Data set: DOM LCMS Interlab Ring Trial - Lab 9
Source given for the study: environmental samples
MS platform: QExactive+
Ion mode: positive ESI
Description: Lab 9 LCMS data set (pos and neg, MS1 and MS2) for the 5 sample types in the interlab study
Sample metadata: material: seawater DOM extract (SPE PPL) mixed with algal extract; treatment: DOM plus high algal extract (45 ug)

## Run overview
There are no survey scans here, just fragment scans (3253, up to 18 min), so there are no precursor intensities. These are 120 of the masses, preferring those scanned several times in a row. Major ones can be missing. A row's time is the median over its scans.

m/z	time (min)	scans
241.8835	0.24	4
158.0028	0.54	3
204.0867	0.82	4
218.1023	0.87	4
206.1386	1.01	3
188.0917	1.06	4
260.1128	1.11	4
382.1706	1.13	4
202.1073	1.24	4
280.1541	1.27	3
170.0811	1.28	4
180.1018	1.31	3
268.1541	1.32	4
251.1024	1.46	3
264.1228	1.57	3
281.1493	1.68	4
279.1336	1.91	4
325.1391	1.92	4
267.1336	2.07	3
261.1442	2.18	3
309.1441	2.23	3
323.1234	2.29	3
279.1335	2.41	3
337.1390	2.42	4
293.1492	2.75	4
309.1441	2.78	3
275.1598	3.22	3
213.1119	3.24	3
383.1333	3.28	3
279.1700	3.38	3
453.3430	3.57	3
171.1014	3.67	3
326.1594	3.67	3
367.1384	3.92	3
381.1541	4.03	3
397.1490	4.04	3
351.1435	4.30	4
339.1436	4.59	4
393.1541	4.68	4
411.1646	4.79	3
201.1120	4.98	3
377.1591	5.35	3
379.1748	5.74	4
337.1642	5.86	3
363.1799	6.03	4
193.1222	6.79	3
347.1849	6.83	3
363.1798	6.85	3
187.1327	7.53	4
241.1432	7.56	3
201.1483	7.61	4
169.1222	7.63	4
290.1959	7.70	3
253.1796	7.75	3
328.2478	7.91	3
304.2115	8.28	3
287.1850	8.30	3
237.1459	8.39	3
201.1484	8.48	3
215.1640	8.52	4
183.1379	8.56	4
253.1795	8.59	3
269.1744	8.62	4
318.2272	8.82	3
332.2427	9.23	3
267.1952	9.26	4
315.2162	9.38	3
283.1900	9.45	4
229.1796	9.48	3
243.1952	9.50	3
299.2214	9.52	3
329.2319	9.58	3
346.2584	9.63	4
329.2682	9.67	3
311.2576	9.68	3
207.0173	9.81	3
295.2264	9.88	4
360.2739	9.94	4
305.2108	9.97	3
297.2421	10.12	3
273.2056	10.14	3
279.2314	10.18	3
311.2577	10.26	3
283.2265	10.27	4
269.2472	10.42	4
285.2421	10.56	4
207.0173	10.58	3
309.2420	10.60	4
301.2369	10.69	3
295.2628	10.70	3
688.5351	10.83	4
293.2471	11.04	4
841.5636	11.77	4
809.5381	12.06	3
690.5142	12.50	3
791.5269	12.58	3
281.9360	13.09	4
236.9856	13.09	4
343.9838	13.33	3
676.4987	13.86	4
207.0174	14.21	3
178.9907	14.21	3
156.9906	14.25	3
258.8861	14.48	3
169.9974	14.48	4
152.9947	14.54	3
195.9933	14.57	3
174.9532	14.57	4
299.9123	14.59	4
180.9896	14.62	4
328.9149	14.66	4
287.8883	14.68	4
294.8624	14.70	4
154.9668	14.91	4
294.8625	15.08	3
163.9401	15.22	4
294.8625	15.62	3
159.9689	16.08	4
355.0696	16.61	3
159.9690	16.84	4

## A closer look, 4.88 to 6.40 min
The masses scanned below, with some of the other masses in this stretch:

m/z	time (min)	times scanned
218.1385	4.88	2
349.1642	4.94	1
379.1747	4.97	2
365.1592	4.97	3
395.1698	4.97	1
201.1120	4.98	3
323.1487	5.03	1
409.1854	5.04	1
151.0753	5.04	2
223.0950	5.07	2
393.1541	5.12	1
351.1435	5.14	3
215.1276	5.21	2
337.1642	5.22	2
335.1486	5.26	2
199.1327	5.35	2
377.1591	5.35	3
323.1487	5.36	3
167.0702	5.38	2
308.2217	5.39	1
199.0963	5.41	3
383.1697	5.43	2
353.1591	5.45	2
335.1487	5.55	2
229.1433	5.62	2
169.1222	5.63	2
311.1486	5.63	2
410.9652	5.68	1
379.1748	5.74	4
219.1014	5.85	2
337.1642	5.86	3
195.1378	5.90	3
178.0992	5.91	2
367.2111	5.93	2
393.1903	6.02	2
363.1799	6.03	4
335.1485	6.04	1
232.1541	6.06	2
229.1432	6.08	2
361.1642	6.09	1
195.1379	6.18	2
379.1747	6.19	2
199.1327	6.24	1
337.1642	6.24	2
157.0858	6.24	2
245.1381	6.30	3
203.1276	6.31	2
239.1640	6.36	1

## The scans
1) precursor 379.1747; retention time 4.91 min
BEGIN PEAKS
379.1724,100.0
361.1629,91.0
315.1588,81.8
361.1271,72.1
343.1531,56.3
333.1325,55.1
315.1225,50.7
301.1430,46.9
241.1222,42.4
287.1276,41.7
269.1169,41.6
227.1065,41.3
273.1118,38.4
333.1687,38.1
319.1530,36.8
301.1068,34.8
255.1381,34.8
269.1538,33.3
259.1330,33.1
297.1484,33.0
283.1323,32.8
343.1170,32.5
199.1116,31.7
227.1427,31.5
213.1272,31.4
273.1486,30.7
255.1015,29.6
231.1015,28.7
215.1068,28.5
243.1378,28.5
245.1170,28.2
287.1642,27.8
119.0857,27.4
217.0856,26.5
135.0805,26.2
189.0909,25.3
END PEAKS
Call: Mass differences fit CH2O2 + H2O to 315.1588, C6H12O6 to 199.1116. Low-mass fragments fit 135.0805 C9H11O+, 119.0857 C9H11+.

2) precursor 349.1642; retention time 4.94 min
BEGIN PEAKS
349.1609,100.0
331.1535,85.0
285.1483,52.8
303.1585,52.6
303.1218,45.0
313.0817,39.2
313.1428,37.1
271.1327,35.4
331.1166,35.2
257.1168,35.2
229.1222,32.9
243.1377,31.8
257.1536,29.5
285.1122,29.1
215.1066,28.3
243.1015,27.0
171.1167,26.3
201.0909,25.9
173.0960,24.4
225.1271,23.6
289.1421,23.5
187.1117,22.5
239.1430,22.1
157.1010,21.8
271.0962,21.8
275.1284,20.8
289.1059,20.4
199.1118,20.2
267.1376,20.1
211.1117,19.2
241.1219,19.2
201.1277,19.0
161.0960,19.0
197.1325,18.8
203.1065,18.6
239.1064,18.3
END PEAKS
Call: Mass differences fit CH2O2 + H2O to 285.1483, C6H10O4 to 203.1065, C6H10O5 to 187.1117. Low-mass fragments fit 173.0960 C12H13O+, 171.1167 C13H15+.

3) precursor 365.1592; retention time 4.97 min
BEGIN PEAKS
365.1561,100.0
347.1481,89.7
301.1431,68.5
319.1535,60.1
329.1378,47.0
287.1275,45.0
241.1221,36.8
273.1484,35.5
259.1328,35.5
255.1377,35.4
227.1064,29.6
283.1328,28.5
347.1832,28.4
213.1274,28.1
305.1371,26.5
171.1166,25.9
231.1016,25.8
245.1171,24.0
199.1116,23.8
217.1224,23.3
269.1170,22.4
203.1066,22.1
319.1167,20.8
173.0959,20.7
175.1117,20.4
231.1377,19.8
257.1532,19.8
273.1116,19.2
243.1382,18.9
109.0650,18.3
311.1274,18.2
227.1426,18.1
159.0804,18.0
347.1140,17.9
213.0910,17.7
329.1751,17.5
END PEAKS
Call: Mass differences fit CH2O2 + H2O to 301.1431, C6H10O5 to 203.1066. Low-mass fragments fit 159.0804 C11H11O+, 109.0650 C7H9O+.

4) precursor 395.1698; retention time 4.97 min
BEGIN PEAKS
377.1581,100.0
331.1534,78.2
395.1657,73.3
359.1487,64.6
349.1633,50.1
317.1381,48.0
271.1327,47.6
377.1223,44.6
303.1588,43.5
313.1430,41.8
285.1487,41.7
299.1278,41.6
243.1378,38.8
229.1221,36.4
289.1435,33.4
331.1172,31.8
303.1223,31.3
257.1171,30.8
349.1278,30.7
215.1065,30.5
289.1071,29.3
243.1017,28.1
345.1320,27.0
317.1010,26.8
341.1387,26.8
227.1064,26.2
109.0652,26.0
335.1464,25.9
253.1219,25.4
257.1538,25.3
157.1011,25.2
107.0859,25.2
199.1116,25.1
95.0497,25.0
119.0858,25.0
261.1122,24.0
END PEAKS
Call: Mass differences fit 3 H2O to 341.1387, C6H12O6 to 215.1065. Low-mass fragments fit 119.0858 C9H11+, 109.0652 C7H9O+, 107.0859 C8H11+, 95.0497 C6H7O+.

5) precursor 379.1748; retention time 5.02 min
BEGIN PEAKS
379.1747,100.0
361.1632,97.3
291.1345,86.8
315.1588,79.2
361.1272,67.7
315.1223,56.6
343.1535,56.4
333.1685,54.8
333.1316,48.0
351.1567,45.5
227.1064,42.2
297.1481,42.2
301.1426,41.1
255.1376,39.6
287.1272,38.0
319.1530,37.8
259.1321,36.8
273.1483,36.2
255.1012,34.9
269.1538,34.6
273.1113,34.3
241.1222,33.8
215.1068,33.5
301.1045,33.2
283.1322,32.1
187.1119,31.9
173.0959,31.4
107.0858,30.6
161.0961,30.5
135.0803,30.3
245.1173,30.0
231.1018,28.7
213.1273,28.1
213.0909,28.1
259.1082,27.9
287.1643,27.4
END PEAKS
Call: Composition C20H27O7+; not identified further. A better scan would help confirm this.

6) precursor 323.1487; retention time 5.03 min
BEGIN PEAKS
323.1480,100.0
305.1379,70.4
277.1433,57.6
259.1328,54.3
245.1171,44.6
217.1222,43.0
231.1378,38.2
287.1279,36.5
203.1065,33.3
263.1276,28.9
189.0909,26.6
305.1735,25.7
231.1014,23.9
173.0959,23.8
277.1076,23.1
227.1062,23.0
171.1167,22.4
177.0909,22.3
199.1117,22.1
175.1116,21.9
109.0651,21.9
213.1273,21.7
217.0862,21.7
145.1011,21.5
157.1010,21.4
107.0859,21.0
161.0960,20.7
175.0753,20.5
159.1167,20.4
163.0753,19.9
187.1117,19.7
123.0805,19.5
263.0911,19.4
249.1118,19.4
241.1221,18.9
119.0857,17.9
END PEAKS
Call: Likely formula C17H22O6 ([M+H]+, ion C17H23O6+).
Peak assignments: 323.1480 C17H23O6+ (precursor); 287.1279 C17H19O4+; 277.1433 C16H21O4+; 277.1076 C15H17O5+; 263.1276 C15H19O4+; 263.0911 C14H15O5+; 259.1328 C16H19O3+; 249.1118 C14H17O4+; 245.1171 C15H17O3+; 241.1221 C16H17O2+; 231.1378 C15H19O2+; 231.1014 C14H15O3+; 227.1062 C15H15O2+; 217.1222 C14H17O2+; 217.0862 C13H13O3+; 213.1273 C15H17O+; 203.1065 C13H15O2+; 199.1117 C14H15O+; 189.0909 C12H13O2+; 187.1117 C13H15O+; 177.0909 C11H13O2+; 175.1116 C12H15O+; 175.0753 C11H11O2+; 173.0959 C12H13O+; 171.1167 C13H15+; 163.0753 C10H11O2+; 161.0960 C11H13O+; 159.1167 C12H15+; 157.1010 C12H13+; 145.1011 C11H13+; 123.0805 C8H11O+; 119.0857 C9H11+; 109.0651 C7H9O+; 107.0859 C8H11+

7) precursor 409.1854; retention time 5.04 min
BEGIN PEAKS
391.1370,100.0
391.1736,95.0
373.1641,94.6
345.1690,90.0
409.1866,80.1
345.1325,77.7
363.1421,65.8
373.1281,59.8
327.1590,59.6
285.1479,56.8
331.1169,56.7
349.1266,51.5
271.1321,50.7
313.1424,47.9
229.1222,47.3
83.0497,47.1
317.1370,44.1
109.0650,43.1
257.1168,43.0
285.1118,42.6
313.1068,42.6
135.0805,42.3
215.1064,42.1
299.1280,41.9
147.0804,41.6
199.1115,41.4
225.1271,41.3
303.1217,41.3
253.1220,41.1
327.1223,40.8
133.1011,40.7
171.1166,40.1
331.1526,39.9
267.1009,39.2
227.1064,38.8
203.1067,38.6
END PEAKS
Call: Best ion formula, uncertain: C21H29O8+.

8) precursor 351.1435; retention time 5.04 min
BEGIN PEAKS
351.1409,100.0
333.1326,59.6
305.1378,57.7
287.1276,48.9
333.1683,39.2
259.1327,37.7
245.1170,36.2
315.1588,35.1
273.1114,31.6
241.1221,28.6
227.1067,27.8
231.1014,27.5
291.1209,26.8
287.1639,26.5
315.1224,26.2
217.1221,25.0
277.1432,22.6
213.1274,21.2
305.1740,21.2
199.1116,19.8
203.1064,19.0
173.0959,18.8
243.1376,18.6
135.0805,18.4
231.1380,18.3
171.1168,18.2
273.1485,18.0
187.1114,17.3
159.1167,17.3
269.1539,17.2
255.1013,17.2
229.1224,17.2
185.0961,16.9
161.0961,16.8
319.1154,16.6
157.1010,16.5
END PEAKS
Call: Mass differences fit 2 H2O to 315.1224, CH2O2 + H2O to 287.1276, C2H2O3 to 277.1432. Low-mass fragments fit 171.1168 C13H15+, 161.0961 C11H13O+, 135.0805 C9H11O+.

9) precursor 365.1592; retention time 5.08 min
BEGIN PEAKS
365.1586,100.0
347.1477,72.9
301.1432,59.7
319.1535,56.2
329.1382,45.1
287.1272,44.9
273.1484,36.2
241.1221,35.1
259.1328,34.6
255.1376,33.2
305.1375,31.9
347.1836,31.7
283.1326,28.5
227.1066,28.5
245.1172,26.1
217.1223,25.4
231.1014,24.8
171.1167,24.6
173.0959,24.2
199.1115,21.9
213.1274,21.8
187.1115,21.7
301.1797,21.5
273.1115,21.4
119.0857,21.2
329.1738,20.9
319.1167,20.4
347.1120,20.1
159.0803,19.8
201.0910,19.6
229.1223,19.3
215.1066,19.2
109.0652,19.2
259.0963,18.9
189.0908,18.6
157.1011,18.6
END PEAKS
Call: Likely formula C19H24O7 ([M+H]+, ion C19H25O7+).
Peak assignments: 365.1586 C19H25O7+ (precursor); 329.1382 C19H21O5+; 301.1432 C18H21O4+; 283.1326 C18H19O3+; 273.1484 C17H21O3+; 259.1328 C16H19O3+; 259.0963 C15H15O4+; 245.1172 C15H17O3+; 241.1221 C16H17O2+; 231.1014 C14H15O3+; 229.1223 C15H17O2+; 227.1066 C15H15O2+; 217.1223 C14H17O2+; 215.1066 C14H15O2+; 213.1274 C15H17O+; 201.0910 C13H13O2+; 199.1115 C14H15O+; 189.0908 C12H13O2+; 187.1115 C13H15O+; 173.0959 C12H13O+; 171.1167 C13H15+; 159.0803 C11H11O+; 157.1011 C12H13+; 119.0857 C9H11+; 109.0652 C7H9O+

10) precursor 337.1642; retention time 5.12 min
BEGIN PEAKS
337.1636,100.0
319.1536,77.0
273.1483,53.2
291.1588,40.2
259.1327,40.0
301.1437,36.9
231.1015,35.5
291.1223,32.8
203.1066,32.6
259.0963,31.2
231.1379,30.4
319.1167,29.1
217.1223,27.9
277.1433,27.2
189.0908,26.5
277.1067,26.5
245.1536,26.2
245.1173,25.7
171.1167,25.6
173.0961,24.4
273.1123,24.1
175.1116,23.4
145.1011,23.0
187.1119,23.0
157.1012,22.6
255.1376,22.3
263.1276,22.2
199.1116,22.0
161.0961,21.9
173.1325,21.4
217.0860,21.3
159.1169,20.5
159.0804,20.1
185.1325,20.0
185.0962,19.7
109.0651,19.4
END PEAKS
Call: Likely formula C18H24O6 ([M+H]+, ion C18H25O6+).
Peak assignments: 337.1636 C18H25O6+ (precursor); 301.1437 C18H21O4+; 277.1433 C16H21O4+; 273.1483 C17H21O3+; 273.1123 C16H17O4+; 263.1276 C15H19O4+; 259.1327 C16H19O3+; 259.0963 C15H15O4+; 245.1536 C16H21O2+; 245.1173 C15H17O3+; 231.1379 C15H19O2+; 231.1015 C14H15O3+; 217.1223 C14H17O2+; 217.0860 C13H13O3+; 203.1066 C13H15O2+; 199.1116 C14H15O+; 189.0908 C12H13O2+; 187.1119 C13H15O+; 185.1325 C14H17+; 185.0962 C13H13O+; 175.1116 C12H15O+; 173.1325 C13H17+; 173.0961 C12H13O+; 171.1167 C13H15+; 161.0961 C11H13O+; 159.1169 C12H15+; 159.0804 C11H11O+; 157.1012 C12H13+; 145.1011 C11H13+; 109.0651 C7H9O+

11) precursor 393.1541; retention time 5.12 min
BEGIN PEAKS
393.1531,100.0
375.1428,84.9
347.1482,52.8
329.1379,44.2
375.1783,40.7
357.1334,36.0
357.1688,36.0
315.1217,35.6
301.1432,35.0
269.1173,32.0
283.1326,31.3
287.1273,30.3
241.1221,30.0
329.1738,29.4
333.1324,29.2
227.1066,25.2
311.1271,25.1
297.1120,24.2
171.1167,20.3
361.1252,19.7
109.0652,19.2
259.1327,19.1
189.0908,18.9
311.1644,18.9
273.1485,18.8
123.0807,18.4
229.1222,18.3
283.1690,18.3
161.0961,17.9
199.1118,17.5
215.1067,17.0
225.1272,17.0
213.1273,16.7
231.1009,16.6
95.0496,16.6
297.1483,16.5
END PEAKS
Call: Likely formula C20H24O8 ([M+H]+, ion C20H25O8+).
Peak assignments: 393.1531 C20H25O8+ (precursor); 357.1334 C20H21O6+; 301.1432 C18H21O4+; 297.1483 C19H21O3+; 297.1120 C18H17O4+; 283.1326 C18H19O3+; 273.1485 C17H21O3+; 269.1173 C17H17O3+; 259.1327 C16H19O3+; 241.1221 C16H17O2+; 229.1222 C15H17O2+; 227.1066 C15H15O2+; 225.1272 C16H17O+; 215.1067 C14H15O2+; 213.1273 C15H17O+; 199.1118 C14H15O+; 189.0908 C12H13O2+; 171.1167 C13H15+; 161.0961 C11H13O+; 123.0807 C8H11O+; 109.0652 C7H9O+; 95.0496 C6H7O+

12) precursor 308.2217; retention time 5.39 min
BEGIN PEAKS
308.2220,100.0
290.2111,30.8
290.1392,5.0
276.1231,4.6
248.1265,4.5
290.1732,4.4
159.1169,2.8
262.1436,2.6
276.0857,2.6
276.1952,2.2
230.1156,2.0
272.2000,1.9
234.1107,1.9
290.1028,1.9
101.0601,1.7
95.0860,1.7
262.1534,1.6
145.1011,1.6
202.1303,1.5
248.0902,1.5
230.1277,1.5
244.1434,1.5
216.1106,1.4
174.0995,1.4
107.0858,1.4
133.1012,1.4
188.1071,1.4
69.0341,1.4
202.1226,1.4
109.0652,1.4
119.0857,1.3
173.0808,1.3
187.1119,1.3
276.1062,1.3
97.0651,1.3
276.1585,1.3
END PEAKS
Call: Composition C18H30NO3+; not identified further.

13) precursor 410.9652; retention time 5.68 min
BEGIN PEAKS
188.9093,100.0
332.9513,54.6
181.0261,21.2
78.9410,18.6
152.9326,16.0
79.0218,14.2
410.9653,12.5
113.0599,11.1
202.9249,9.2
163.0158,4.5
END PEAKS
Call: Likely inorganic or metal-containing ion.

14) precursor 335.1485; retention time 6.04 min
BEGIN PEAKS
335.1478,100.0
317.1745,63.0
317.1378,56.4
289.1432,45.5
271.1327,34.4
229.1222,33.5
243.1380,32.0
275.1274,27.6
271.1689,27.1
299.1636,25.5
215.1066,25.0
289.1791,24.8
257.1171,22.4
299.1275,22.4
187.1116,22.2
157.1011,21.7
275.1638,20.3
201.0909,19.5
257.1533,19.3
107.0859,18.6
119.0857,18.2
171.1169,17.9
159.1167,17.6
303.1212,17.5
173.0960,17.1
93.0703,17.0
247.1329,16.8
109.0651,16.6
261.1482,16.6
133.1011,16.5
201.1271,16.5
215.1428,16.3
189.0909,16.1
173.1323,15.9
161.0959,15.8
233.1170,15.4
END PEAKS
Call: Likely formula C18H22O6 ([M+H]+, ion C18H23O6+).
Peak assignments: 335.1478 C18H23O6+ (precursor); 289.1432 C17H21O4+; 271.1327 C17H19O3+; 261.1482 C16H21O3+; 257.1533 C17H21O2+; 257.1171 C16H17O3+; 247.1329 C15H19O3+; 243.1380 C16H19O2+; 233.1170 C14H17O3+; 229.1222 C15H17O2+; 215.1428 C15H19O+; 215.1066 C14H15O2+; 201.1271 C14H17O+; 201.0909 C13H13O2+; 189.0909 C12H13O2+; 187.1116 C13H15O+; 173.1323 C13H17+; 173.0960 C12H13O+; 171.1169 C13H15+; 161.0959 C11H13O+; 159.1167 C12H15+; 157.1011 C12H13+; 133.1011 C10H13+; 119.0857 C9H11+; 109.0651 C7H9O+; 107.0859 C8H11+; 93.0703 C7H9+

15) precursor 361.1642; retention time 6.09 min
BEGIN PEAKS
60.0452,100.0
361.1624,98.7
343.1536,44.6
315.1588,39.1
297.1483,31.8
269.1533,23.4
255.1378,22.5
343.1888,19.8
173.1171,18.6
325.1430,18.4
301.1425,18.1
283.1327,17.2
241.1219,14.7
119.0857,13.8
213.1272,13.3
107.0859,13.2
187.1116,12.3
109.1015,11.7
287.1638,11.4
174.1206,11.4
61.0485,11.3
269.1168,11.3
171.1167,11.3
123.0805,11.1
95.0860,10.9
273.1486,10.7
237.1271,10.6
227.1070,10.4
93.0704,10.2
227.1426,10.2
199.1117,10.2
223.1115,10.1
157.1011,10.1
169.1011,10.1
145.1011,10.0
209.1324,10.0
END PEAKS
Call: Mass differences fit CH2O2 to 315.1588, CH2O2 + H2O to 297.1483, C2H2O3 to 287.1638, C6H10O5 to 199.1117. Low-mass fragments fit 173.1171 C9H17O3+, 171.1167 C13H15+, 169.1011 C13H13+, 157.1011 C12H13+, 145.1011 C11H13+, 123.0805 C8H11O+, 119.0857 C9H11+, 109.1015 C8H13+, 107.0859 C8H11+, 95.0860 C7H11+, 93.0704 C7H9+.

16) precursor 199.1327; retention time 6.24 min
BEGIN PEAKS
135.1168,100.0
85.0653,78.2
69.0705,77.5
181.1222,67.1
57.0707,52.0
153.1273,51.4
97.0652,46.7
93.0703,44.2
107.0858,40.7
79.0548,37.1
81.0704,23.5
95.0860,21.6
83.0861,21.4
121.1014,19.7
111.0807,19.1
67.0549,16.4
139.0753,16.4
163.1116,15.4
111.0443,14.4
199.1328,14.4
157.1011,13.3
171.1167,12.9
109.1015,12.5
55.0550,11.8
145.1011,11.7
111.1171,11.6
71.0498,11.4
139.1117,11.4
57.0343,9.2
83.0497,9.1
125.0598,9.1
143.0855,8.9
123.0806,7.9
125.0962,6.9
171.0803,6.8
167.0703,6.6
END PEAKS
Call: Likely formula C11H18O3 ([M+H]+, ion C11H19O3+).
Peak assignments: 199.1328 C11H19O3+ (precursor); 181.1222 C11H17O2+; 163.1116 C11H15O+; 153.1273 C10H17O+; 145.1011 C11H13+; 139.1117 C9H15O+; 139.0753 C8H11O2+; 135.1168 C10H15+; 125.0962 C8H13O+; 125.0598 C7H9O2+; 123.0806 C8H11O+; 121.1014 C9H13+; 111.1171 C8H15+; 111.0807 C7H11O+; 111.0443 C6H7O2+; 109.1015 C8H13+; 107.0858 C8H11+; 97.0652 C6H9O+; 95.0860 C7H11+; 93.0703 C7H9+; 85.0653 C5H9O+; 83.0861 C6H11+; 83.0497 C5H7O+; 81.0704 C6H9+; 79.0548 C6H7+; 71.0498 C4H7O+; 69.0705 C5H9+; 67.0549 C5H7+; 57.0707 C4H9+; 57.0343 C3H5O+; 55.0550 C4H7+

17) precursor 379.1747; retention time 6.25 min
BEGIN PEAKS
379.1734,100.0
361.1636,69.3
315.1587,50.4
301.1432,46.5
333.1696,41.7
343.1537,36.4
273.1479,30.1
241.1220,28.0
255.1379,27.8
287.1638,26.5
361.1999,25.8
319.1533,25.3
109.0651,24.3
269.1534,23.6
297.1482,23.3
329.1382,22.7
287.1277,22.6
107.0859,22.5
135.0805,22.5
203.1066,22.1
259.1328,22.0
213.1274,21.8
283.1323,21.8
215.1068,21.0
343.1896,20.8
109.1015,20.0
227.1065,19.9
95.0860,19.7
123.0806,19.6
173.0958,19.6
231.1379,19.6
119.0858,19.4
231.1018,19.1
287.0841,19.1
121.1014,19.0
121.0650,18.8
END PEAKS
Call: Mass differences fit 2 H2O to 343.1537, CH2O2 to 333.1696, CH2O2 + H2O to 315.1587. Low-mass fragments fit 135.0805 C9H11O+, 123.0806 C8H11O+, 121.1014 C9H13+, 121.0650 C8H9O+, 119.0858 C9H11+, 109.1015 C8H13+, 109.0651 C7H9O+, 107.0859 C8H11+, 95.0860 C7H11+.

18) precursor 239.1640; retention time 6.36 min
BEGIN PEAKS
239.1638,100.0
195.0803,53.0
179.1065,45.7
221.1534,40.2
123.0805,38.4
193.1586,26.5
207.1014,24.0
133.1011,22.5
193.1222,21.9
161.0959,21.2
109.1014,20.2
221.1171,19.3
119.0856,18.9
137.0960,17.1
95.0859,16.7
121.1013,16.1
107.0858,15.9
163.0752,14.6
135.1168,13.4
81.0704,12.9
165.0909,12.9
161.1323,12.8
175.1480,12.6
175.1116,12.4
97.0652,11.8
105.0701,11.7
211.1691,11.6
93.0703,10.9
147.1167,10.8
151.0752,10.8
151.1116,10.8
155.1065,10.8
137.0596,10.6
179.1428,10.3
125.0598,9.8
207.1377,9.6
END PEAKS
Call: Composition C14H23O3+; not identified further.
Peak assignments: 239.1638 C14H23O3+ (precursor); 221.1534 C14H21O2+; 211.1691 C13H23O2+; 207.1377 C13H19O2+; 193.1586 C13H21O+; 193.1222 C12H17O2+; 179.1428 C12H19O+; 179.1065 C11H15O2+; 175.1480 C13H19+; 175.1116 C12H15O+; 165.0909 C10H13O2+; 161.1323 C12H17+; 161.0959 C11H13O+; 155.1065 C9H15O2+; 151.1116 C10H15O+; 151.0752 C9H11O2+; 147.1167 C11H15+; 137.0960 C9H13O+; 137.0596 C8H9O2+; 135.1168 C10H15+; 133.1011 C10H13+; 125.0598 C7H9O2+; 123.0805 C8H11O+; 121.1013 C9H13+; 119.0856 C9H11+; 109.1014 C8H13+; 107.0858 C8H11+; 105.0701 C8H9+; 97.0652 C6H9O+; 95.0859 C7H11+; 93.0703 C7H9+; 81.0704 C6H9+

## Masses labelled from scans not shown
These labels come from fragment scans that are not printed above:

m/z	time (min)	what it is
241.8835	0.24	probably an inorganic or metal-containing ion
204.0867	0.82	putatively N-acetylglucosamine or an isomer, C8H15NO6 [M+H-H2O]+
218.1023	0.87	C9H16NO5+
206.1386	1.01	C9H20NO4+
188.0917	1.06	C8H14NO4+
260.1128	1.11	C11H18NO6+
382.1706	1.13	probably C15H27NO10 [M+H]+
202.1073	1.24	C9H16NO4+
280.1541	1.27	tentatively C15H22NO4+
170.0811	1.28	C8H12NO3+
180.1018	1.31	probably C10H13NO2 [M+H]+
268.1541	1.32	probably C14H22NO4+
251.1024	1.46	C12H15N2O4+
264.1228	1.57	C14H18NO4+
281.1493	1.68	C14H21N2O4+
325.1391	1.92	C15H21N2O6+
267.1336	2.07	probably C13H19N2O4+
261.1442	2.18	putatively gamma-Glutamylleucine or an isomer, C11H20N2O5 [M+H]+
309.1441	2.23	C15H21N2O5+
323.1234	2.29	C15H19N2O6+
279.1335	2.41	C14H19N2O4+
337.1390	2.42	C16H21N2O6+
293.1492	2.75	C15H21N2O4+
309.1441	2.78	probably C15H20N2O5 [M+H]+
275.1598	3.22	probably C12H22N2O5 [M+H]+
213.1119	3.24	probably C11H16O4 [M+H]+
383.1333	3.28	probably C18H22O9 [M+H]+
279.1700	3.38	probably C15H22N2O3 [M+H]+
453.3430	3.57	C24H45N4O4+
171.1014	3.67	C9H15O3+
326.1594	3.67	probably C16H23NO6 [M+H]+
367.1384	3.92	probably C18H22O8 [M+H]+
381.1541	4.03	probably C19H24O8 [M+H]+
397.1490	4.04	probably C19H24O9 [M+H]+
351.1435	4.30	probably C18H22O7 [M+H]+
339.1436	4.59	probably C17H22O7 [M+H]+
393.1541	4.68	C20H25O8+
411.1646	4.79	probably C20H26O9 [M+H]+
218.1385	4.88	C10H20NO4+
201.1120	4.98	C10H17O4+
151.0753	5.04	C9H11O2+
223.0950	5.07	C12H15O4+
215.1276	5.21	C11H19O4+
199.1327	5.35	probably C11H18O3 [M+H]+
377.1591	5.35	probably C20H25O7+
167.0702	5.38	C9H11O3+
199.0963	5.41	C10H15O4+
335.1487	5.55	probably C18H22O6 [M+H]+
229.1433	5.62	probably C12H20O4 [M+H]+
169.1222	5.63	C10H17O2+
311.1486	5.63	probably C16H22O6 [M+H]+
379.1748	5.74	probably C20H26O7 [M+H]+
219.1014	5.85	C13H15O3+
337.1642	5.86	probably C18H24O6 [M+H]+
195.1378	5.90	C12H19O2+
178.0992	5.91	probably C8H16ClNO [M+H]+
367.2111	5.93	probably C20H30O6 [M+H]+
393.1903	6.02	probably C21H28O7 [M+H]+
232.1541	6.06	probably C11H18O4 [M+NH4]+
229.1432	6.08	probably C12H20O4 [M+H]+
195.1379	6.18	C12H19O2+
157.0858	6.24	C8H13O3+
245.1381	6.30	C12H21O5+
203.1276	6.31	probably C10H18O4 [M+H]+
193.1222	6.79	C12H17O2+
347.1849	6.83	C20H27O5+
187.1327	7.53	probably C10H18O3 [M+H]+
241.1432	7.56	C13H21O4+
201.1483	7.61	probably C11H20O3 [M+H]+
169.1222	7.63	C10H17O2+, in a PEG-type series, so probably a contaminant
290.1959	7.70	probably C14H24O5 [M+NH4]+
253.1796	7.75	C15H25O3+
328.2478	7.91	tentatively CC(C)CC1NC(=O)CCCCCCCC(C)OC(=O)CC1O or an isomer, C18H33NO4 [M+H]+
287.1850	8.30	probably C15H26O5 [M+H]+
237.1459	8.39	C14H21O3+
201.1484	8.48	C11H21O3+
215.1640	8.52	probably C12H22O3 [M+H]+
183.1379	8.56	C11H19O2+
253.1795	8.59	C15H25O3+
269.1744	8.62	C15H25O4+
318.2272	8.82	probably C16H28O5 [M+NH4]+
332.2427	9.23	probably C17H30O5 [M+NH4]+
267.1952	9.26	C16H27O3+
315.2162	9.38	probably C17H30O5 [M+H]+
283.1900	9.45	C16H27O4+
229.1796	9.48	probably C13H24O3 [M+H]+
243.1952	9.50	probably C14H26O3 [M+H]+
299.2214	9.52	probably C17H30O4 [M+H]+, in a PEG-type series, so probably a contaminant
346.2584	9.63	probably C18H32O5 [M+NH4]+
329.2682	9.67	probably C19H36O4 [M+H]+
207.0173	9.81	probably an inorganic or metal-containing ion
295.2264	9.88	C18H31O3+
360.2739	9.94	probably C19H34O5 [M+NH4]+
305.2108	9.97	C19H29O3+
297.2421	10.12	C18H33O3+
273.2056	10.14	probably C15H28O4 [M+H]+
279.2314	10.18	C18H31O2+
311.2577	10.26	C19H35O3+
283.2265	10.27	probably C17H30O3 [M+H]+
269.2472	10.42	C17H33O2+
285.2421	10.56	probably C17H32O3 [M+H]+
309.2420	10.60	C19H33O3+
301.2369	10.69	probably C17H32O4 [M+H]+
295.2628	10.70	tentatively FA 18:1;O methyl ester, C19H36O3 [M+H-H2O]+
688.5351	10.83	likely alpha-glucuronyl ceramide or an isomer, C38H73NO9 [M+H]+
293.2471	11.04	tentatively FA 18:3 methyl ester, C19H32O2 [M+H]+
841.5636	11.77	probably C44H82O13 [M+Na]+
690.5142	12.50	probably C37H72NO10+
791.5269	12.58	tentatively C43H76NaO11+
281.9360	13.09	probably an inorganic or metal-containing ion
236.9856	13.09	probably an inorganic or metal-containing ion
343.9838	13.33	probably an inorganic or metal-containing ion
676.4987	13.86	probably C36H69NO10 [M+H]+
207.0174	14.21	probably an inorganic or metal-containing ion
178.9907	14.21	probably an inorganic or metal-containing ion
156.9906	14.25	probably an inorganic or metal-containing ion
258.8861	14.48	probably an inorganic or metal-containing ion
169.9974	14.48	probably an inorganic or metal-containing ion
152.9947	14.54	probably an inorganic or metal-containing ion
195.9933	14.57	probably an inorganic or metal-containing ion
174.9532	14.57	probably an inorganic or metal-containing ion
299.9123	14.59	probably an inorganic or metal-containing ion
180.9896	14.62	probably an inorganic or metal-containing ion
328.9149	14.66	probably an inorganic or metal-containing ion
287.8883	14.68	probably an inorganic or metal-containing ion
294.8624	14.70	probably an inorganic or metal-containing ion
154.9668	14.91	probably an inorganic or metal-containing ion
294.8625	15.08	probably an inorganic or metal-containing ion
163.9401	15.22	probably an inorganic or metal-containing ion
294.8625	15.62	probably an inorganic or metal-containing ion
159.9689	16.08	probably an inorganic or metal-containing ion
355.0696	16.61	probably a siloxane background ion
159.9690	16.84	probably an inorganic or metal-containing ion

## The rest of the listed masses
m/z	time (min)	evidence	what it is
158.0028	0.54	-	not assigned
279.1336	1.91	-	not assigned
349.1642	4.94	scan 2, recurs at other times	not assigned (perhaps background, or a peak's tail)
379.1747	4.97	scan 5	probably C20H27O7+
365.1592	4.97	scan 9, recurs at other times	probably C19H24O7 [M+H]+ (perhaps background, or a peak's tail)
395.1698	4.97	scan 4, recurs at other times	not assigned (perhaps background, or a peak's tail)
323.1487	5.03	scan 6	probably C17H22O6 [M+H]+
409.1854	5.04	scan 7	tentatively C21H29O8+
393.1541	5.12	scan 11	probably C20H24O8 [M+H]+
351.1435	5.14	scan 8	not assigned
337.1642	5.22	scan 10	probably C18H24O6 [M+H]+
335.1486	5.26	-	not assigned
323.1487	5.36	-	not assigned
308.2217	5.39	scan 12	probably C18H30NO3+
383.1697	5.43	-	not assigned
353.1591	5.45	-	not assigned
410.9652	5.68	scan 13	probably an inorganic or metal-containing ion
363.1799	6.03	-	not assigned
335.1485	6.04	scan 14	probably C18H22O6 [M+H]+
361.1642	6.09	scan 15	not assigned
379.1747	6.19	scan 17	not assigned
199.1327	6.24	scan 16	probably C11H18O3 [M+H]+
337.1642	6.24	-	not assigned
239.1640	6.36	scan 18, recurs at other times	C14H23O3+ (perhaps background, or a peak's tail)
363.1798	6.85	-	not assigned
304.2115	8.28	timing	probably [M+NH4]+ of the molecule that gives 287.1850 (C15H26O5)
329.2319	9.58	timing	probably [M+H]+ of the molecule that gives 346.2584 (C18H32O5)
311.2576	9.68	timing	probably [M+H-H2O]+ of the molecule that gives 329.2682 (C19H36O4)
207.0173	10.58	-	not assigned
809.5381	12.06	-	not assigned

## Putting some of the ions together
- At 8.30 min, 2 masses probably come from one molecule, C15H26O5: 287.1850 [M+H]+ and 304.2115 [M+NH4]+.
- At 9.63 min, 2 masses probably come from one molecule, C18H32O5: 346.2584 [M+NH4]+ and 329.2319 [M+H]+.
- At 9.67 min, 2 masses probably come from one molecule, C19H36O4: 329.2682 [M+H]+ and 311.2576 [M+H-H2O]+.